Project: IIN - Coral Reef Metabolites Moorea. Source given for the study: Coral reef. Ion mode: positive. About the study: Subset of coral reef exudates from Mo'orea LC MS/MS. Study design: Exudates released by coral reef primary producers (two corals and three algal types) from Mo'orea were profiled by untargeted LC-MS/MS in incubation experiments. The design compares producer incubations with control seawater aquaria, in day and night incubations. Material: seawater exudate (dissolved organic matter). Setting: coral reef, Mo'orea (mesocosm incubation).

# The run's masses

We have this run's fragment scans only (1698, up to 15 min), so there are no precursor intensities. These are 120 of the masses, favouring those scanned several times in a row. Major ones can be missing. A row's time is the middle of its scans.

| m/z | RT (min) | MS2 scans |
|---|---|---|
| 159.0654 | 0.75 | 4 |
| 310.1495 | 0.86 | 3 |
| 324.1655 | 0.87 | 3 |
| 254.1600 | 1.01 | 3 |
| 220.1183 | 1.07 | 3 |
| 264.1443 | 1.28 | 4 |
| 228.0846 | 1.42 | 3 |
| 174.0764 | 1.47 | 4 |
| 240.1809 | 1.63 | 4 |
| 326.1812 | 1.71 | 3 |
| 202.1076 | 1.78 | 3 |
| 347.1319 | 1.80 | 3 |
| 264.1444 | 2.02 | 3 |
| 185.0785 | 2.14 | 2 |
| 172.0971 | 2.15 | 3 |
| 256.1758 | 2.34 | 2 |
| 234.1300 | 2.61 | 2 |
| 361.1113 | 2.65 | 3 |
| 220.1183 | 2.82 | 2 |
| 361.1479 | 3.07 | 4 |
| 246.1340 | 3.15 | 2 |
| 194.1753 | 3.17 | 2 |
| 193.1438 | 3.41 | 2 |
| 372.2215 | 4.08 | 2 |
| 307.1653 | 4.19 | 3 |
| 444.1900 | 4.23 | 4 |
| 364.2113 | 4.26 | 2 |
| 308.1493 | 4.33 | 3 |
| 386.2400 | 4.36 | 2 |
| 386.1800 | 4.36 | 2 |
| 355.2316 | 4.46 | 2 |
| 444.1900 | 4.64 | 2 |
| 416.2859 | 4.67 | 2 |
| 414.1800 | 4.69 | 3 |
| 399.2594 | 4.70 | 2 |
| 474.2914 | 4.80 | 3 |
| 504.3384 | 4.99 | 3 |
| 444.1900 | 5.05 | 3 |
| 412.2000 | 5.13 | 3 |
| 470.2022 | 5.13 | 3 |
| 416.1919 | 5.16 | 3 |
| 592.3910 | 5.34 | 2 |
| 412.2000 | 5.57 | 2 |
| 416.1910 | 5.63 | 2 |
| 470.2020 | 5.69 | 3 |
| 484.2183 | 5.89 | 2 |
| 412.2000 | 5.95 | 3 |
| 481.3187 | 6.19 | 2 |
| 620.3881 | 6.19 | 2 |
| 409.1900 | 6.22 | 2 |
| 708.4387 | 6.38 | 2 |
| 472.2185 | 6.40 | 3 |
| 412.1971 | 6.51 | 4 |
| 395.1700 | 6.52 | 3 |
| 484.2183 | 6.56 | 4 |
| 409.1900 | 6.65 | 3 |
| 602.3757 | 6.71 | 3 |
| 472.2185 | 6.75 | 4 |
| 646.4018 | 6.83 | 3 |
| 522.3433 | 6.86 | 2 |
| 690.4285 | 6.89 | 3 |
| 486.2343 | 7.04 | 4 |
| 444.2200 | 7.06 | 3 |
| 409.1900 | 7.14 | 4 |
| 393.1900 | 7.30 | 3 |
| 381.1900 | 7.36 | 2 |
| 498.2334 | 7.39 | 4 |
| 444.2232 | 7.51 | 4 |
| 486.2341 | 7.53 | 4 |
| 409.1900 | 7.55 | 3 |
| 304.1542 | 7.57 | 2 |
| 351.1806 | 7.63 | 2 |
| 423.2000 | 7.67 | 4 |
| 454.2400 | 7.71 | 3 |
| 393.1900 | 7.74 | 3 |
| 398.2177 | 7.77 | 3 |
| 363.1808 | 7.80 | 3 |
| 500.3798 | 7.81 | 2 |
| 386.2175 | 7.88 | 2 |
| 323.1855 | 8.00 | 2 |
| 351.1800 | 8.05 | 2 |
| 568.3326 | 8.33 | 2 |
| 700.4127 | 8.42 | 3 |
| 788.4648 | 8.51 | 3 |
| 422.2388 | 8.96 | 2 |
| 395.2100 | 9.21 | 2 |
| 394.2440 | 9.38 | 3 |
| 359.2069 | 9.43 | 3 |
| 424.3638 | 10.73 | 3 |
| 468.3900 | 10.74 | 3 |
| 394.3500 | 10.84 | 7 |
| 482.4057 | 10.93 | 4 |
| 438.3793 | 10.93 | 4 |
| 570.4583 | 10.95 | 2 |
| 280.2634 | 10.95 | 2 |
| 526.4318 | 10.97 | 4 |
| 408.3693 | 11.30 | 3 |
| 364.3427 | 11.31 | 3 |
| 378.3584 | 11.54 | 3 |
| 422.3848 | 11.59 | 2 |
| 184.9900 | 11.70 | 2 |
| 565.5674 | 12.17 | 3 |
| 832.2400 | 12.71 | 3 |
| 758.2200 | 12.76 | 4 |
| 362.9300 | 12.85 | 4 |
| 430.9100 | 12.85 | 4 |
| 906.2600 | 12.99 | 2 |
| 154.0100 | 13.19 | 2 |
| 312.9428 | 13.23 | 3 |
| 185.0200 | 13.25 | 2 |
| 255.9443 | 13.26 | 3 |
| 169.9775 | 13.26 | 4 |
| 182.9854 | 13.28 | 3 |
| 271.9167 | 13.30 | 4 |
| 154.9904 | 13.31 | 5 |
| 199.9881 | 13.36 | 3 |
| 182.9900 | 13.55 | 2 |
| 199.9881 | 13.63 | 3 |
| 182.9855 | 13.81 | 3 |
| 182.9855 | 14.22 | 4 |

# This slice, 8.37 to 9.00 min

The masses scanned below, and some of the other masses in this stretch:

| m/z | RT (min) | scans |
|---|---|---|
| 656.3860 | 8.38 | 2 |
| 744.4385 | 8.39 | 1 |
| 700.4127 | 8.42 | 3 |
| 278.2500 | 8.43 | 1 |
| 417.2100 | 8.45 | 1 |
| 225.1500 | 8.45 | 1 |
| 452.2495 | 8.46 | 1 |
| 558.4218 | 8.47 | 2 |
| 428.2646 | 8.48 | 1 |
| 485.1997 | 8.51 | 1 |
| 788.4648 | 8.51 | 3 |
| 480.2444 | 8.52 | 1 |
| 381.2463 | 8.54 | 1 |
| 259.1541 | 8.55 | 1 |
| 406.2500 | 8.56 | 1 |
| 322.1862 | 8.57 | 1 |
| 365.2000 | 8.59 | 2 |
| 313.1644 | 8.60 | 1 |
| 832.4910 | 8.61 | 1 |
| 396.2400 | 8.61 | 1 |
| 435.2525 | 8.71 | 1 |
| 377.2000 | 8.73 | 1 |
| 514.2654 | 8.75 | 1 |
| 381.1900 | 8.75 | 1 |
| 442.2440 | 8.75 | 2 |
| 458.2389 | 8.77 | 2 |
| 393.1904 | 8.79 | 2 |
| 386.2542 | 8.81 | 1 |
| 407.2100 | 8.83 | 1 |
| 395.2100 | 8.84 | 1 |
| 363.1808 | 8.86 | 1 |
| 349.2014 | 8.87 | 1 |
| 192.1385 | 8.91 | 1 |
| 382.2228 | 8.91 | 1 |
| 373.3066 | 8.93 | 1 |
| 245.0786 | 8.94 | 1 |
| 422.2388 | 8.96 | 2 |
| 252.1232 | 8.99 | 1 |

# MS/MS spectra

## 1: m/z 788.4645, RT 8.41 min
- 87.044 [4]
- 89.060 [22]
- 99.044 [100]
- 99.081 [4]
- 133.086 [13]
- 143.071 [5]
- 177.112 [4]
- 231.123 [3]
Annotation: Likely formula C36H66O17 ([M+NH4]+, ion C36H70NO17+). Confidence 0.95.
Peak formulas, by exact mass:
  87.044 = C4H7O2+
  89.060 = C4H9O2+
  99.044 = C5H7O2+
  99.081 = C6H11O+
  133.086 = C6H13O3+
  143.071 = C7H11O3+

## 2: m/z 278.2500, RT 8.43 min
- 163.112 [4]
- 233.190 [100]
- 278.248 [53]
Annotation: Tentative composition C18H32NO+. Confidence 0.77.
Peak formulas, by exact mass:
  163.112 = C11H15O+ loss of C7H17N
  233.190 = C16H25O+ loss of C2H7N
  278.248 = C18H32NO+ precursor

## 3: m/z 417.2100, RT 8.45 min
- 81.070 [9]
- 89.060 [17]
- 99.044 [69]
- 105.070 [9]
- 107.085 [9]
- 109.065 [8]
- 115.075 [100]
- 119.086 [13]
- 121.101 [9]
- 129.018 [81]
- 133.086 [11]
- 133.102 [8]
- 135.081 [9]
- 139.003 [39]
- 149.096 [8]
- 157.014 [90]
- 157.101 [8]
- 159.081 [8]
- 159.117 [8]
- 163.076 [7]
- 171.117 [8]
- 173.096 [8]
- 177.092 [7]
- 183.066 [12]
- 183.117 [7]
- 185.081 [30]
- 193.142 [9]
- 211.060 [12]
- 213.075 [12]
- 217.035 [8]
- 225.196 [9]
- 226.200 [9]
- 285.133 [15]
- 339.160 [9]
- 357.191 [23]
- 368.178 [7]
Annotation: Ion formula C20H33O9+; adduct and structure open. Confidence 0.91.
Peak formulas, by exact mass:
  81.070 = C6H9+
  89.060 = C4H9O2+
  99.044 = C5H7O2+
  105.070 = C8H9+
  107.085 = C8H11+
  109.065 = C7H9O+
  115.075 = C6H11O2+
  119.086 = C9H11+
  121.101 = C9H13+
  129.018 = C5H5O4+
  133.086 = C6H13O3+
  133.102 = C10H13+
  135.081 = C9H11O+
  149.096 = C10H13O+
  157.014 = C6H5O5+
  157.101 = C12H13+
  159.081 = C11H11O+
  159.117 = C12H15+
  163.076 = C10H11O2+
  171.117 = C13H15+
  173.096 = C12H13O+
  177.092 = C11H13O2+
  183.066 = C9H11O4+
  183.117 = C14H15+
  185.081 = C9H13O4+
  211.060 = C10H11O5+
  213.075 = C10H13O5+
  217.035 = C8H9O7+
  285.133 = C14H21O6+ loss of C6H12O3
  357.191 = C18H29O7+ loss of C2H4O2

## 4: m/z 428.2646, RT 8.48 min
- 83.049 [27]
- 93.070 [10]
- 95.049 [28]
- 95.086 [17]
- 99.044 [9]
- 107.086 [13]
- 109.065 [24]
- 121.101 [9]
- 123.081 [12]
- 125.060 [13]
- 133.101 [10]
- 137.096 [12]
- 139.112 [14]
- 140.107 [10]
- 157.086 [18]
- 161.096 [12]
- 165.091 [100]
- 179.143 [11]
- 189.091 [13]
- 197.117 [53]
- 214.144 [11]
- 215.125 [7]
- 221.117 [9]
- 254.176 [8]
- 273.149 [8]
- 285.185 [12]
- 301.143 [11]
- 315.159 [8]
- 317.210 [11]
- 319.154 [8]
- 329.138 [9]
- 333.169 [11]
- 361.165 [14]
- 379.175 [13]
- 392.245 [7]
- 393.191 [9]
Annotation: Likely formula C22H37NO7 ([M+H]+, ion C22H38NO7+). Confidence 0.87.
Peak formulas, by exact mass:
  83.049 = C5H7O+
  93.070 = C7H9+
  95.049 = C6H7O+
  95.086 = C7H11+
  99.044 = C5H7O2+
  107.086 = C8H11+
  109.065 = C7H9O+
  121.101 = C9H13+
  123.081 = C8H11O+
  125.060 = C7H9O2+
  133.101 = C10H13+
  137.096 = C9H13O+
  139.112 = C9H15O+
  140.107 = C8H14NO+
  157.086 = C8H13O3+
  161.096 = C11H13O+
  165.091 = C10H13O2+
  179.143 = C12H19O+
  189.091 = C12H13O2+
  197.117 = C11H17O3+
  214.144 = C11H20NO3+
  221.117 = C13H17O3+
  254.176 = C14H24NO3+ loss of C8H14O4
  285.185 = C19H25O2+
  315.159 = C19H23O4+
  317.210 = C20H29O3+
  333.169 = C19H25O5+
  392.245 = C22H34NO5+ loss of 2 H2O

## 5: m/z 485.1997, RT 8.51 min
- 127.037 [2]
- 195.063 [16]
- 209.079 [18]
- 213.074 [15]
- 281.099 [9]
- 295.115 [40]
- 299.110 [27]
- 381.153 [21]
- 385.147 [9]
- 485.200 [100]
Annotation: Likely formula C21H34O11 ([M+Na]+, ion C21H34NaO11+). Confidence 1.00.
Chance of each structure for C21H34O11 [M+Na]+:
  COC(=O)CC(C)OC(=O)CC(C)OC(=O)CC(C)OC(=O)CC(C)OC(=O)CC(C)O (in silico) 23%
  not listed 77%
Peak formulas, by exact mass:
  195.063 = C8H12NaO4+
  209.079 = C9H14NaO4+
  213.074 = C8H14NaO5+
  281.099 = C12H18NaO6+
  295.115 = C13H20NaO6+ loss of C8H14O5
  299.110 = C12H20NaO7+ loss of C9H14O4
  381.153 = C17H26NaO8+ loss of C4H8O3
  385.147 = C16H26NaO9+ loss of C5H8O2
  485.200 = C21H34NaO11+ precursor

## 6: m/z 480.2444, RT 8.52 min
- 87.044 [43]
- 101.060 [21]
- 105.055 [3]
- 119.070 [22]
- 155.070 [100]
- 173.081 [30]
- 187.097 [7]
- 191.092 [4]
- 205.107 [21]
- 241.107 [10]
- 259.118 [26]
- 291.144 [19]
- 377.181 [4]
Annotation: Comes out with scan 5, and together they fit one molecule, C21H34O11, as [M+Na]+ there and [M+NH4]+ here. The ion is then C21H38NO11+.
Chance of each structure for C21H34O11 [M+NH4]+:
  COC(=O)CC(C)OC(=O)CC(C)OC(=O)CC(C)OC(=O)CC(C)OC(=O)CC(C)O (in silico) 18%
  not listed 82%
Peak formulas, by exact mass:
  87.044 = C4H7O2+
  101.060 = C5H9O2+
  119.070 = C5H11O3+
  155.070 = C8H11O3+
  173.081 = C8H13O4+
  187.097 = C9H15O4+
  205.107 = C9H17O5+
  241.107 = C12H17O5+
  259.118 = C12H19O6+
  291.144 = C13H23O7+ loss of C8H15NO4

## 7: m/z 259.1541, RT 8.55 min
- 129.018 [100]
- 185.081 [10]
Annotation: Likely formula C13H22O5 ([M+H]+, ion C13H23O5+). Confidence 0.96. Class: Keto acids and derivatives.
Chance of each structure for C13H22O5 [M+H]+:
  bis(2-methylpropyl) 3-oxopentanedioate, CC(C)COC(=O)CC(=O)CC(=O)OCC(C)C 13%
  dibutyl 3-oxopentanedioate, CCCCOC(=O)CC(=O)CC(=O)OCCCC 8%
  dibutyl 2-acetylpropanedioate, CCCCOC(=O)C(C(C)=O)C(=O)OCCCC 6%
  bis(2-methylpropyl) 2-acetylpropanedioate, CC(=O)C(C(=O)OCC(C)C)C(=O)OCC(C)C 5%
  not listed 68%
Peak formulas, by exact mass:
  129.018 = C5H5O4+ loss of C8H18O
  185.081 = C9H13O4+ loss of C4H10O

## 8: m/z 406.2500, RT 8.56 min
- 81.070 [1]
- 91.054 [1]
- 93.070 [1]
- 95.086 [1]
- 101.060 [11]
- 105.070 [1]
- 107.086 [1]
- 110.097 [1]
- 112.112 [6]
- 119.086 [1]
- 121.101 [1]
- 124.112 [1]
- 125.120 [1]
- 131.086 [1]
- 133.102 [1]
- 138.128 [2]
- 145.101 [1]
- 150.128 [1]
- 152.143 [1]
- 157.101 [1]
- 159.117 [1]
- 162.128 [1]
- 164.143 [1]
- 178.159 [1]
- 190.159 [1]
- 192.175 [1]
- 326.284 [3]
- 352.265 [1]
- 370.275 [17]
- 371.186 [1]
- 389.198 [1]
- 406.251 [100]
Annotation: Neutral losses: HPO3 to 326.284. By mass alone: 164.143 C11H18N+, 150.128 C10H16N+, 145.101 C11H13+, 138.128 C9H16N+, 119.086 C9H11+, 112.112 C7H14N+, 107.086 C8H11+, 105.070 C8H9+, 101.060 C5H9O2+. Candidate ion formulas, none certain: C24H37ClNO2+ 0.14.

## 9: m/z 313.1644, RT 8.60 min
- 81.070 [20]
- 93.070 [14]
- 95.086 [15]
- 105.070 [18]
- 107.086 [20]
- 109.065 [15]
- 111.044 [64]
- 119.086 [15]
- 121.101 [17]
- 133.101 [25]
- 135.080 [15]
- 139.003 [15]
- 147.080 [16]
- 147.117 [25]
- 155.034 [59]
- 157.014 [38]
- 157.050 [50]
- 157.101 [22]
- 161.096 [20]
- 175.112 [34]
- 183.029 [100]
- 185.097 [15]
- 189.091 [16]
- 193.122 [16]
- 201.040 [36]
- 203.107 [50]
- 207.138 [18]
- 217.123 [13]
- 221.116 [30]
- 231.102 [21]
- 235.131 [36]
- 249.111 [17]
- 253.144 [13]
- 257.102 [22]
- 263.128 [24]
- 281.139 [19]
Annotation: Tentative composition C16H25O6+. Confidence 0.84.
Peak formulas, by exact mass:
  81.070 = C6H9+
  93.070 = C7H9+
  95.086 = C7H11+
  105.070 = C8H9+
  107.086 = C8H11+
  109.065 = C7H9O+
  111.044 = C6H7O2+
  119.086 = C9H11+ loss of C7H14O6
  121.101 = C9H13+ loss of C7H12O6
  133.101 = C10H13+ loss of C6H12O6
  135.080 = C9H11O+ loss of C7H14O5
  147.080 = C10H11O+ loss of C6H14O5
  147.117 = C11H15+ loss of C5H10O6
  155.034 = C7H7O4+ loss of C9H18O2
  157.014 = C6H5O5+ loss of C10H20O
  157.050 = C7H9O4+ loss of C9H16O2
  157.101 = C12H13+
  161.096 = C11H13O+ loss of C5H12O5
  175.112 = C12H15O+ loss of C4H10O5
  183.029 = C8H7O5+ loss of C8H18O
  185.097 = C13H13O+
  193.122 = C12H17O2+ loss of C4H8O4
  201.040 = C8H9O6+ loss of C8H16
  203.107 = C13H15O2+
  207.138 = C13H19O2+ loss of C3H6O4
  217.123 = C14H17O2+
  231.102 = C14H15O3+
  253.144 = C14H21O4+ loss of C2H4O2
  257.102 = C12H17O6+ loss of C4H8
  263.128 = C15H19O4+
  281.139 = C15H21O5+ loss of CH4O

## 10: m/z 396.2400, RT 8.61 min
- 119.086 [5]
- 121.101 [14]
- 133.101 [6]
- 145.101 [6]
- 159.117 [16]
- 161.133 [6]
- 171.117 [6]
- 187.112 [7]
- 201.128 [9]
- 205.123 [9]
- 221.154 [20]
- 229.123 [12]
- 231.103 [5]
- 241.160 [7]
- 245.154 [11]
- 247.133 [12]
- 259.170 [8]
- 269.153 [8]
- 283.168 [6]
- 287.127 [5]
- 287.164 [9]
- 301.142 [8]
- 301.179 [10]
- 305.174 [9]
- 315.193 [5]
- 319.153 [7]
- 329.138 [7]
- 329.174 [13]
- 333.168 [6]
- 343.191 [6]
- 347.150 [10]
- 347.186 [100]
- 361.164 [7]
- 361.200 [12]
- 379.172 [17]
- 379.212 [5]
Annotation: Likely formula C21H30O6 ([M+NH4]+, ion C21H34NO6+). Confidence 0.97.
Peak formulas, by exact mass:
  119.086 = C9H11+
  121.101 = C9H13+
  133.101 = C10H13+
  145.101 = C11H13+
  159.117 = C12H15+
  161.133 = C12H17+
  171.117 = C13H15+
  187.112 = C13H15O+
  201.128 = C14H17O+ loss of C7H17NO5
  205.123 = C13H17O2+ loss of C8H17NO4
  221.154 = C14H21O2+ loss of C7H13NO4
  245.154 = C16H21O2+ loss of C5H13NO4
  247.133 = C15H19O3+ loss of C6H15NO3
  259.170 = C17H23O2+ loss of C4H11NO4
  269.153 = C18H21O2+
  287.164 = C18H23O3+
  305.174 = C18H25O4+ loss of C3H9NO2
  319.153 = C18H23O5+
  329.174 = C20H25O4+
  343.191 = C21H27O4+ loss of 2 H2O + NH3
  347.186 = C20H27O5+
  361.200 = C21H29O5+ loss of H2O + NH3
  379.212 = C21H31O6+ loss of NH3

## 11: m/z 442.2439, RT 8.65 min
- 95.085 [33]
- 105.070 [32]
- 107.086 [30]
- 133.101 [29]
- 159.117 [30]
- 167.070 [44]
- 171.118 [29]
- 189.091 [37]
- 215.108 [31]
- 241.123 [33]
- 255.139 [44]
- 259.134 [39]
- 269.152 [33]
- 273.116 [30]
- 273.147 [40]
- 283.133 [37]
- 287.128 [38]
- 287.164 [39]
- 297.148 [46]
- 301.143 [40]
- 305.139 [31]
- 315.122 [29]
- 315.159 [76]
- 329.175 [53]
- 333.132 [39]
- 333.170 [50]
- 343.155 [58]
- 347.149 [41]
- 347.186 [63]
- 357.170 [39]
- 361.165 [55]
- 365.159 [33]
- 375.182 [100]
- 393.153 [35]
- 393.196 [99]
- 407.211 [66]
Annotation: Likely formula C22H32O8 ([M+NH4]+, ion C22H36NO8+). Confidence 0.96.
Peak formulas, by exact mass:
  95.085 = C7H11+
  105.070 = C8H9+
  107.086 = C8H11+
  133.101 = C10H13+
  159.117 = C12H15+
  167.070 = C9H11O3+
  171.118 = C13H15+
  189.091 = C12H13O2+
  215.108 = C14H15O2+
  241.123 = C16H17O2+
  297.148 = C19H21O3+
  315.159 = C19H23O4+
  329.175 = C20H25O4+
  333.170 = C19H25O5+
  343.155 = C20H23O5+
  347.149 = C19H23O6+
  347.186 = C20H27O5+
  357.170 = C21H25O5+
  361.165 = C20H25O6+
  365.159 = C19H25O7+
  375.182 = C21H27O6+

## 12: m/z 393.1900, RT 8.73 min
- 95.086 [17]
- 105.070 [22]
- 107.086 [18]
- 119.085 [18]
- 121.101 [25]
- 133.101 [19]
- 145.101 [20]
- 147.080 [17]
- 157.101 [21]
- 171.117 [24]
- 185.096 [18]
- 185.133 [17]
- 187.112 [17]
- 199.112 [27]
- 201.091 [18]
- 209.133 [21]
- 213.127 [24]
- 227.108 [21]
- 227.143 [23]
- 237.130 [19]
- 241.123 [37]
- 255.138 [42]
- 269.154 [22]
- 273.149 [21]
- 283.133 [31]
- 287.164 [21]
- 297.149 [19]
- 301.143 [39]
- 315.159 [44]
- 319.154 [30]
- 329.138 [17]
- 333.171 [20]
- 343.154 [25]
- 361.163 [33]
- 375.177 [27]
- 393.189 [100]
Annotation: Likely formula C21H28O7 ([M+H]+, ion C21H29O7+). Confidence 0.87.
Peak formulas, by exact mass:
  95.086 = C7H11+
  105.070 = C8H9+
  107.086 = C8H11+
  119.085 = C9H11+
  121.101 = C9H13+
  133.101 = C10H13+
  145.101 = C11H13+
  147.080 = C10H11O+
  157.101 = C12H13+
  171.117 = C13H15+
  185.096 = C13H13O+
  185.133 = C14H17+
  187.112 = C13H15O+
  199.112 = C14H15O+ loss of C7H14O6
  201.091 = C13H13O2+ loss of C8H16O5
  209.133 = C16H17+ loss of C5H12O7
  213.127 = C15H17O+ loss of C6H12O6
  227.108 = C15H15O2+ loss of C6H14O5
  227.143 = C16H19O+ loss of C5H10O6
  241.123 = C16H17O2+ loss of C5H12O5
  255.138 = C17H19O2+ loss of C4H10O5
  269.154 = C18H21O2+ loss of C3H8O5
  273.149 = C17H21O3+ loss of C4H8O4
  283.133 = C18H19O3+
  287.164 = C18H23O3+ loss of C3H6O4
  297.149 = C19H21O3+
  301.143 = C18H21O4+ loss of C3H8O3
  315.159 = C19H23O4+ loss of C2H6O3
  319.154 = C18H23O5+ loss of C3H6O2
  329.138 = C19H21O5+
  333.171 = C19H25O5+ loss of C2H4O2
  343.154 = C20H23O5+
  393.189 = C21H29O7+ precursor

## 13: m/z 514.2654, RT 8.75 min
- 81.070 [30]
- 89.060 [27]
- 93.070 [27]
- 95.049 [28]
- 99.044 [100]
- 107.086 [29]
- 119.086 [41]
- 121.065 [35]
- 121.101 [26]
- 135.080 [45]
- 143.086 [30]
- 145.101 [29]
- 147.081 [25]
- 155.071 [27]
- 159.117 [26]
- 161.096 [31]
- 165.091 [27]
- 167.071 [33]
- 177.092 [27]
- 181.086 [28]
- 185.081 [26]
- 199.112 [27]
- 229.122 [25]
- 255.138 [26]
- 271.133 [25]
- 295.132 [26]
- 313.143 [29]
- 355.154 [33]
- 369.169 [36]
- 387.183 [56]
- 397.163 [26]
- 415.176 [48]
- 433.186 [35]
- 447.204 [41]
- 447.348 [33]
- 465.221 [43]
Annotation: Tentative composition C25H40NO10+. Confidence 0.68.
Peak formulas, by exact mass:
  81.070 = C6H9+
  89.060 = C4H9O2+
  93.070 = C7H9+
  95.049 = C6H7O+
  99.044 = C5H7O2+
  107.086 = C8H11+
  119.086 = C9H11+
  121.065 = C8H9O+
  121.101 = C9H13+
  135.080 = C9H11O+
  143.086 = C11H11+
  145.101 = C11H13+
  147.081 = C10H11O+
  155.071 = C8H11O3+
  159.117 = C12H15+
  161.096 = C11H13O+
  165.091 = C10H13O2+
  167.071 = C9H11O3+
  177.092 = C11H13O2+
  181.086 = C10H13O3+
  185.081 = C9H13O4+
  199.112 = C14H15O+
  229.122 = C15H17O2+
  255.138 = C17H19O2+
  271.133 = C17H19O3+
  369.169 = C22H25O5+
  415.176 = C23H27O7+
  433.186 = C23H29O8+
  447.204 = C24H31O8+

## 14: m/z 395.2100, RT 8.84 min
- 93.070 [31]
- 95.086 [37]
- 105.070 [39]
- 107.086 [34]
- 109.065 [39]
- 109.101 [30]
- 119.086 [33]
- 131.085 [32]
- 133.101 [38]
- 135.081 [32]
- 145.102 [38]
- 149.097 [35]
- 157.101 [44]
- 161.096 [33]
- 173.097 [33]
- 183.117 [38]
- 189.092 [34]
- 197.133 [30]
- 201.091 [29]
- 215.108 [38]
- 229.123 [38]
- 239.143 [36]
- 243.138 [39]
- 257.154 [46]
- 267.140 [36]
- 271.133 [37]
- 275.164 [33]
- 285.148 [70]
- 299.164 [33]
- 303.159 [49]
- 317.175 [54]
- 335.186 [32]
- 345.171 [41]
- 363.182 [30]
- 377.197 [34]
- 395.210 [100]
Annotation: Probably not a sample metabolite as such: calcium adduct ion, CaC15H35N2O7+. Confidence 0.57.

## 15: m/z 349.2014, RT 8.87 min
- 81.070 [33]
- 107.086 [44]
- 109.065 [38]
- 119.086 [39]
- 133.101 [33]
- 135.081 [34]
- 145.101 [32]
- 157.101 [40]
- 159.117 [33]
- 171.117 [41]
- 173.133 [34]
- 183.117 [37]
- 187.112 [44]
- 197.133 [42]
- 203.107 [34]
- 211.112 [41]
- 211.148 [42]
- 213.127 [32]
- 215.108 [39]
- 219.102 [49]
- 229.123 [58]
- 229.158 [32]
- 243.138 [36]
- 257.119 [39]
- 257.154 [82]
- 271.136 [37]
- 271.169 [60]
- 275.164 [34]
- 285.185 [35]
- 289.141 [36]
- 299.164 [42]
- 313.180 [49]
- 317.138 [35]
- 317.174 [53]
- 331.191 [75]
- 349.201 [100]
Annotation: Ion formula C20H29O5+; adduct and structure open. Confidence 1.00.
Peak formulas, by exact mass:
  81.070 = C6H9+
  107.086 = C8H11+
  109.065 = C7H9O+
  119.086 = C9H11+
  133.101 = C10H13+
  135.081 = C9H11O+
  145.101 = C11H13+
  157.101 = C12H13+ loss of C8H16O5
  159.117 = C12H15+ loss of C8H14O5
  171.117 = C13H15+ loss of C7H14O5
  173.133 = C13H17+ loss of C7H12O5
  183.117 = C14H15+ loss of C6H14O5
  187.112 = C13H15O+ loss of C7H14O4
  197.133 = C15H17+ loss of C5H12O5
  203.107 = C13H15O2+ loss of C7H14O3
  211.148 = C16H19+ loss of C4H10O5
  213.127 = C15H17O+ loss of C5H12O4
  215.108 = C14H15O2+ loss of C6H14O3
  219.102 = C13H15O3+ loss of C7H14O2
  229.123 = C15H17O2+ loss of C5H12O3
  229.158 = C16H21O+ loss of C4H8O4
  243.138 = C16H19O2+ loss of C4H10O3
  257.154 = C17H21O2+ loss of C3H8O3
  271.169 = C18H23O2+ loss of C2H6O3
  275.164 = C17H23O3+ loss of C3H6O2
  285.185 = C19H25O2+ loss of CH2O2 + H2O
  299.164 = C19H23O3+
  313.180 = C20H25O3+ loss of 2 H2O
  317.174 = C19H25O4+ loss of CH4O
  331.191 = C20H27O4+ loss of H2O
  349.201 = C20H29O5+ precursor

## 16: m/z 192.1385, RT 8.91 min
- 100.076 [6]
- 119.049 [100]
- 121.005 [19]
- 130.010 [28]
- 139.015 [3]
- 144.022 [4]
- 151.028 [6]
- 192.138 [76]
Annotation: Ion formula C12H18NO+; adduct and structure open. Confidence 1.00. Class: Benzene and substituted derivatives.
Peak formulas, by exact mass:
  100.076 = C5H10NO+ loss of C7H8
  119.049 = C8H7O+ loss of C4H11N
  192.138 = C12H18NO+ precursor

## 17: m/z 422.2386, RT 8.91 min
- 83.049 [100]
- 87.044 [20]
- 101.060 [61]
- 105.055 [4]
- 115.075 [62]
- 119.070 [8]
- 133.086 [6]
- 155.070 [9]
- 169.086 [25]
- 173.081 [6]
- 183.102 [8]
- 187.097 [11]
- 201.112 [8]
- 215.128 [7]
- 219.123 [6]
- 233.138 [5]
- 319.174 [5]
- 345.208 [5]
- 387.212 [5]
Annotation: Likely formula C19H32O9 ([M+NH4]+, ion C19H36NO9+). Confidence 0.93.
Peak formulas, by exact mass:
  83.049 = C5H7O+
  87.044 = C4H7O2+
  101.060 = C5H9O2+
  115.075 = C6H11O2+
  119.070 = C5H11O3+
  133.086 = C6H13O3+
  155.070 = C8H11O3+
  169.086 = C9H13O3+
  173.081 = C8H13O4+
  183.102 = C10H15O3+
  187.097 = C9H15O4+
  201.112 = C10H17O4+
  215.128 = C11H19O4+
  219.123 = C10H19O5+
  233.138 = C11H21O5+ loss of C8H15NO4

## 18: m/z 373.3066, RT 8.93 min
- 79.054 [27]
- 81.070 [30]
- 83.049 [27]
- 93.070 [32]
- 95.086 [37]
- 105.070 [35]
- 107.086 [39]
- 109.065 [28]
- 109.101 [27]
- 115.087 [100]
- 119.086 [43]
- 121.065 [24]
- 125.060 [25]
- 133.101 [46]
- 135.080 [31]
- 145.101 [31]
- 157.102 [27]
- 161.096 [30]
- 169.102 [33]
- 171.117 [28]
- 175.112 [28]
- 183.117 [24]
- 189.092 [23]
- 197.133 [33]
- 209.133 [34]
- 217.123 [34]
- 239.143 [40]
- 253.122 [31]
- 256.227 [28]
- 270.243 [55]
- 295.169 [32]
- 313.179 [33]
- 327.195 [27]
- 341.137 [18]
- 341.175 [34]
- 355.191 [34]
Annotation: Tentative composition C20H41N2O4+. Confidence 0.71.
Peak formulas, by exact mass:
  79.054 = C6H7+
  81.070 = C6H9+
  83.049 = C5H7O+
  93.070 = C7H9+
  95.086 = C7H11+
  105.070 = C8H9+
  107.086 = C8H11+
  109.065 = C7H9O+
  109.101 = C8H13+
  115.087 = C5H11N2O+
  119.086 = C9H11+
  121.065 = C8H9O+
  125.060 = C7H9O2+
  133.101 = C10H13+
  135.080 = C9H11O+
  145.101 = C11H13+
  157.102 = C12H13+
  161.096 = C11H13O+
  169.102 = C13H13+
  171.117 = C13H15+
  175.112 = C12H15O+
  183.117 = C14H15+
  189.092 = C12H13O2+
  197.133 = C15H17+
  256.227 = C15H30NO2+ loss of C5H11NO2
  270.243 = C16H32NO2+ loss of C4H9NO2

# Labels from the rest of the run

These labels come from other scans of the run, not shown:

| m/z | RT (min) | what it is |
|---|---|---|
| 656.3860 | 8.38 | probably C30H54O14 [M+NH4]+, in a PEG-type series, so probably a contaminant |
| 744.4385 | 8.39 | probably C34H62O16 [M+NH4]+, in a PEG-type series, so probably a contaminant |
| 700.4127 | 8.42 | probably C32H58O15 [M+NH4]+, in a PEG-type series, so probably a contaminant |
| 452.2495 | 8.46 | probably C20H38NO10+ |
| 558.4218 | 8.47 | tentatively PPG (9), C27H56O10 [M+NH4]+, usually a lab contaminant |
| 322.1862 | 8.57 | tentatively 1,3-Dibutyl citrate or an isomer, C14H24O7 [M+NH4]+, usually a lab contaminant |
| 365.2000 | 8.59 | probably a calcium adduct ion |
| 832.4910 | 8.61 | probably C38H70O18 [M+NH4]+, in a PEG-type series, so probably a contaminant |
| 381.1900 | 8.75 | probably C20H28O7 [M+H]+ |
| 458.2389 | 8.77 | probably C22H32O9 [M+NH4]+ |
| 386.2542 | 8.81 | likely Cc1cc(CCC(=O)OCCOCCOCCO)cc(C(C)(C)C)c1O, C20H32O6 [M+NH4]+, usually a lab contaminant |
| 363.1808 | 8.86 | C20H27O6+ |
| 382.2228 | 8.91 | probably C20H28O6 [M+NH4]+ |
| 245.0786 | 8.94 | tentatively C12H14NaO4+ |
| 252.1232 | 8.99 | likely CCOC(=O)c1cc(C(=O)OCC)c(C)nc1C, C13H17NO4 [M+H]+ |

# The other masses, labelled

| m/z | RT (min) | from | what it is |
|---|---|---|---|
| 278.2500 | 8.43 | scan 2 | tentatively C18H32NO+ |
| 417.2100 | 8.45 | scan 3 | C20H33O9+ |
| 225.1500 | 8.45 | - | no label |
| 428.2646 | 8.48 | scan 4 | probably C22H37NO7 [M+H]+ |
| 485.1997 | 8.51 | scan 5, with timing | probably [M+Na]+ of the molecule that gives 480.2444 (C21H34O11) |
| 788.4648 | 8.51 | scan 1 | probably C36H66O17 [M+NH4]+, in a PEG-type series, so probably a contaminant |
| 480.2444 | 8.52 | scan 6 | probably C21H34O11 [M+NH4]+ |
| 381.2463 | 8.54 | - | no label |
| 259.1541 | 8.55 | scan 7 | probably C13H22O5 [M+H]+ |
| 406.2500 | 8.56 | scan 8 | no label |
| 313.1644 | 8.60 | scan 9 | tentatively C16H25O6+ |
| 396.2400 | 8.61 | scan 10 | probably C21H30O6 [M+NH4]+ |
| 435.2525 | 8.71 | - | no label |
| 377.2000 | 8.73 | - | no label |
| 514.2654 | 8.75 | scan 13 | tentatively C25H40NO10+ |
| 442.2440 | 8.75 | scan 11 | probably C22H32O8 [M+NH4]+ |
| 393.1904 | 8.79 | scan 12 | probably C21H28O7 [M+H]+ |
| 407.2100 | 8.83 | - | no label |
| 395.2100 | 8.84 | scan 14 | probably a calcium adduct ion |
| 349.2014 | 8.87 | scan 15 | C20H29O5+ |
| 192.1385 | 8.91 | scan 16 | C12H18NO+ |
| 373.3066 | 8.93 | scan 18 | tentatively C20H41N2O4+ |
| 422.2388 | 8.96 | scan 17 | probably C19H32O9 [M+NH4]+ |

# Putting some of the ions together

- At 8.52 min, 2 masses probably come from one molecule, C21H34O11: 480.2444 [M+NH4]+ and 485.1997 [M+Na]+.